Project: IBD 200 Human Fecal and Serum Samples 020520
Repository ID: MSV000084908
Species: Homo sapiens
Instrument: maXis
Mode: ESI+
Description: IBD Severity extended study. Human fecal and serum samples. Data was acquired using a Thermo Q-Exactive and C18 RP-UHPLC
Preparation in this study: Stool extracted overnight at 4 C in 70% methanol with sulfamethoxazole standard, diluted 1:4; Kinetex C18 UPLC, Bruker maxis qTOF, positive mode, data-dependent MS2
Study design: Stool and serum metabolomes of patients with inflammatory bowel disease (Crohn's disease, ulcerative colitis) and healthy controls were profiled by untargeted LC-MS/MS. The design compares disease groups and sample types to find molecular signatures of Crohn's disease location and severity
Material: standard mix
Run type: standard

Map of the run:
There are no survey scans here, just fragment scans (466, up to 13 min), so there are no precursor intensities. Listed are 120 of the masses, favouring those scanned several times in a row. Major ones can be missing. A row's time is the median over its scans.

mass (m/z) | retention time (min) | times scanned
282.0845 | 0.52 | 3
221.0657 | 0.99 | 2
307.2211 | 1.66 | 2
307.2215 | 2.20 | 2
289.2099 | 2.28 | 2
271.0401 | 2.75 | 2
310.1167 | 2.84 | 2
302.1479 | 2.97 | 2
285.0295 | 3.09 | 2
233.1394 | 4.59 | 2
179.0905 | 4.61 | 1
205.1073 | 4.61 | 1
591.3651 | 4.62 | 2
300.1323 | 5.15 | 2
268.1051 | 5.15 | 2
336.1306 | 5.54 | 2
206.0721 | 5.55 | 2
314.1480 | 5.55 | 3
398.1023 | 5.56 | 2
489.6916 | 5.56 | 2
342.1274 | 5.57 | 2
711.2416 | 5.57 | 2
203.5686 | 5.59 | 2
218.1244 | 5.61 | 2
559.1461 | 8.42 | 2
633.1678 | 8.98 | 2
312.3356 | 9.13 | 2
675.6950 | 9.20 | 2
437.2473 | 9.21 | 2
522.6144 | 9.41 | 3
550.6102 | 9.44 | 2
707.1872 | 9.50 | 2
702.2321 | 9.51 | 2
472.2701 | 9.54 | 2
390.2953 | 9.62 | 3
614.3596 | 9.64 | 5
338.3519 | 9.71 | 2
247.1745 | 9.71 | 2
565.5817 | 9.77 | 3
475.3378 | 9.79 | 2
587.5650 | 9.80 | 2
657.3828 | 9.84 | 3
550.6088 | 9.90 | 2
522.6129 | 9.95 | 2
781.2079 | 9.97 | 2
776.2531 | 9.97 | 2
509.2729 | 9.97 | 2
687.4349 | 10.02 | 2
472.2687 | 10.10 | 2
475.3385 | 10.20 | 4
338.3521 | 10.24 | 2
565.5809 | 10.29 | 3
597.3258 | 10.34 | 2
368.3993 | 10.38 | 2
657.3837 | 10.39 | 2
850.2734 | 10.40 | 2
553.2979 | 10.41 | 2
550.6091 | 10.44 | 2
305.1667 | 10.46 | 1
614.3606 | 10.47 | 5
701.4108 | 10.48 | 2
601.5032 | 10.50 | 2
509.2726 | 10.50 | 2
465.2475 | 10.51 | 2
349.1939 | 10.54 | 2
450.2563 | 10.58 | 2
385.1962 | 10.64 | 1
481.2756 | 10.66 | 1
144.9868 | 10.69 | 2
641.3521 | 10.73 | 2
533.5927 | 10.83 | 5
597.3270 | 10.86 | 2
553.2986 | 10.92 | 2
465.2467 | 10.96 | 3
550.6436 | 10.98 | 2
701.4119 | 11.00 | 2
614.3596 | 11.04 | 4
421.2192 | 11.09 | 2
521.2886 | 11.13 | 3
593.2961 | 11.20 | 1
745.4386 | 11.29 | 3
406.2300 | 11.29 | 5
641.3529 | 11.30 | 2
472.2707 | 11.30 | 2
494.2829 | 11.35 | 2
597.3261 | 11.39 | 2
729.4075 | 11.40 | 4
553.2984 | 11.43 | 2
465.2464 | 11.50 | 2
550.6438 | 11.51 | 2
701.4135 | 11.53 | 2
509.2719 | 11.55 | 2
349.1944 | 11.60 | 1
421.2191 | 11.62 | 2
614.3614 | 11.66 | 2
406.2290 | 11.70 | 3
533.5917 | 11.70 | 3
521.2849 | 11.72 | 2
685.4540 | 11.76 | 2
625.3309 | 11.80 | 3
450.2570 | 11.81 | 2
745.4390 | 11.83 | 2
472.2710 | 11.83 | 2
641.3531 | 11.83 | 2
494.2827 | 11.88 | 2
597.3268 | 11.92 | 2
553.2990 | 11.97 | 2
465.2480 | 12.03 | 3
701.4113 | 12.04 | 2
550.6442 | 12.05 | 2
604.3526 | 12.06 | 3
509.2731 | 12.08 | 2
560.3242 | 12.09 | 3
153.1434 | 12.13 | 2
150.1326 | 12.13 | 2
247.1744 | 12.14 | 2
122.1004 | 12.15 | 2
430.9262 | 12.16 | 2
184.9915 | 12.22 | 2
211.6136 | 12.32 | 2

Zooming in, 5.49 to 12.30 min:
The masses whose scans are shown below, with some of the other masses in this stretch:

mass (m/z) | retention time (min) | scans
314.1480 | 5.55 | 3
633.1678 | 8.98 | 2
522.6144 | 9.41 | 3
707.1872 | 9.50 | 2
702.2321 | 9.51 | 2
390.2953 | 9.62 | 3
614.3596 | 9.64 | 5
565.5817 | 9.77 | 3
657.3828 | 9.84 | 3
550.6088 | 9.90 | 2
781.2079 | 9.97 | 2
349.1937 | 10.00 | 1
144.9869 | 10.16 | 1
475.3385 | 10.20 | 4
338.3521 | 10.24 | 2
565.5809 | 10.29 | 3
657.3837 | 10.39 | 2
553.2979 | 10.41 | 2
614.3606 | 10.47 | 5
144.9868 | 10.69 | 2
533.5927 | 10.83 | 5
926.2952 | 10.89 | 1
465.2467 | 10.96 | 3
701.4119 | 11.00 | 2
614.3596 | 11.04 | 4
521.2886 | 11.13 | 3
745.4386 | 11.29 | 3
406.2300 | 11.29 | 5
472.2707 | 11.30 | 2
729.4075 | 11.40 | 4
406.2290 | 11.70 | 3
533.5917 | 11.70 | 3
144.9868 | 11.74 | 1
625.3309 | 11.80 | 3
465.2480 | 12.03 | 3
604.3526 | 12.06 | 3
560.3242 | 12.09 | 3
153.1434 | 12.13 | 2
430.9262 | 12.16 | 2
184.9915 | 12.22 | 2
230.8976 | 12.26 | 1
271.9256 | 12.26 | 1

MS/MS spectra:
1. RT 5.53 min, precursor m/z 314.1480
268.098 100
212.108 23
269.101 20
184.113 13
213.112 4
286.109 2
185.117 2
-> Likely calcium adduct ion: CaC17H24NO2+.

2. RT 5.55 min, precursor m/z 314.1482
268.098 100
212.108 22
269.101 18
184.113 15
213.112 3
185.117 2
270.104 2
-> Likely calcium adduct ion: CaC17H24NO2+.

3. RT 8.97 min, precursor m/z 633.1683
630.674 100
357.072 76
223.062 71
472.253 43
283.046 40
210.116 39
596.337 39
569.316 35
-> Reads as siloxane background ion. This scan alone may not settle the call.

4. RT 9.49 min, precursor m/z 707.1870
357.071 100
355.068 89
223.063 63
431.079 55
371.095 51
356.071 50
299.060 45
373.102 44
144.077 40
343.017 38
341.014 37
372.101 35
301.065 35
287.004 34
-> The ion is C30H36NaO18+. Another ion of the same compound would help confirm this.

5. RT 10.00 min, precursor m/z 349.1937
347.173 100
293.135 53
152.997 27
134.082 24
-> Tentative composition C22H25N2O2+.

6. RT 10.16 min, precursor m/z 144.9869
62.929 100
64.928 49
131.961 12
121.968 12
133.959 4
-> Reads as inorganic or metal-containing ion.

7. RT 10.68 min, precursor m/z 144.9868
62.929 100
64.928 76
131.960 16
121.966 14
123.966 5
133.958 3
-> Reads as inorganic or metal-containing ion.

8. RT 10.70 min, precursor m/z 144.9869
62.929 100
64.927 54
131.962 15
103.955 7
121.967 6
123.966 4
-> Reads as inorganic or metal-containing ion.

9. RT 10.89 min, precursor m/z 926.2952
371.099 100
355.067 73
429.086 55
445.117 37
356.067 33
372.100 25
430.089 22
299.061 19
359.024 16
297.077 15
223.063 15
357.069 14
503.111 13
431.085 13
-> Reads as siloxane background ion.

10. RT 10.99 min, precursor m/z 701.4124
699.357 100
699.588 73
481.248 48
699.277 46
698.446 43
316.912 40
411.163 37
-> Tentative composition C42H63KO4P+. Another ion of the same compound would help confirm this.

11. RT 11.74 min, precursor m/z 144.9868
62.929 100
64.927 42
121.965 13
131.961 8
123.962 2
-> Reads as inorganic or metal-containing ion.

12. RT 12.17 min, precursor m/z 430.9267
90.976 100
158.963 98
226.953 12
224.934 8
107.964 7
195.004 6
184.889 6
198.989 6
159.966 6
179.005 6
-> Reads as inorganic or metal-containing ion.

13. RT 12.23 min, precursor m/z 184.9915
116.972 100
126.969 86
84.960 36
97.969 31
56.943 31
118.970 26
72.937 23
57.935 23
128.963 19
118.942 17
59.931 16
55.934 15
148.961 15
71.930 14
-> Reads as inorganic or metal-containing ion.

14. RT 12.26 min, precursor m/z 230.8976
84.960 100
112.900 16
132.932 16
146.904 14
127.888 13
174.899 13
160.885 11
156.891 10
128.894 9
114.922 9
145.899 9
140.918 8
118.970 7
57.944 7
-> Reads as inorganic or metal-containing ion.

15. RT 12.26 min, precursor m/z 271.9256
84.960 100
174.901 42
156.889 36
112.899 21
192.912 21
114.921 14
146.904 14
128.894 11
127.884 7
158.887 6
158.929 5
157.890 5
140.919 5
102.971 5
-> Reads as inorganic or metal-containing ion.

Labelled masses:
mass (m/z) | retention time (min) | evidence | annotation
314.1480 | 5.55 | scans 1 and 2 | probably a calcium adduct ion
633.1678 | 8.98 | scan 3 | probably a siloxane background ion
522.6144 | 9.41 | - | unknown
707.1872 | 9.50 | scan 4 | probably C30H36NaO18+
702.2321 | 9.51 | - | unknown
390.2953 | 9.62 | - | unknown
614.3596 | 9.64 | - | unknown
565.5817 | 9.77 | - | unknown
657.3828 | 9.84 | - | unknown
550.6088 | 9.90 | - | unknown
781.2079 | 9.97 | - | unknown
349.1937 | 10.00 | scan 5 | tentatively C22H25N2O2+
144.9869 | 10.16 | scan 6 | probably an inorganic or metal-containing ion
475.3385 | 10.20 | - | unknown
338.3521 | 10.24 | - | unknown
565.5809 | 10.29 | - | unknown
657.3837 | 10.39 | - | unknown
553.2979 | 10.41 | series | likely a PEG-type polymer or detergent, one of a series with steps of C2H4O
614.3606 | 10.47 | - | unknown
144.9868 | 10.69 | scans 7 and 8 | probably an inorganic or metal-containing ion
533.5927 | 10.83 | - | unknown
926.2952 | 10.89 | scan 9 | probably a siloxane background ion
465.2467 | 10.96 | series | likely a PEG-type polymer or detergent, one of a series with steps of C2H4O
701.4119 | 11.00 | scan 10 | tentatively C42H63KO4P+
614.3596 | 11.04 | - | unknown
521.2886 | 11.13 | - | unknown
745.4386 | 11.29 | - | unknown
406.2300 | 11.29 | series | likely a PEG-type polymer or detergent, one of a series with steps of C2H4O
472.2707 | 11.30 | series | likely a PEG-type polymer or detergent, one of a series with steps of C2H4O
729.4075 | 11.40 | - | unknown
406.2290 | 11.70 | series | likely a PEG-type polymer or detergent, one of a series with steps of C2H4O
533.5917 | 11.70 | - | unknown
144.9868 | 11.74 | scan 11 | probably an inorganic or metal-containing ion
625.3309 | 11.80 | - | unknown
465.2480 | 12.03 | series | likely a PEG-type polymer or detergent, one of a series with steps of C2H4O
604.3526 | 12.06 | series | likely a PEG-type polymer or detergent, one of a series with steps of C2H4O
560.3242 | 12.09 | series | likely a PEG-type polymer or detergent, one of a series with steps of C2H4O
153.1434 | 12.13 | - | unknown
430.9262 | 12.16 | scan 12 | probably an inorganic or metal-containing ion
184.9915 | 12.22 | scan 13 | probably an inorganic or metal-containing ion
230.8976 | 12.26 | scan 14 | probably an inorganic or metal-containing ion
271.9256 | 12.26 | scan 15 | probably an inorganic or metal-containing ion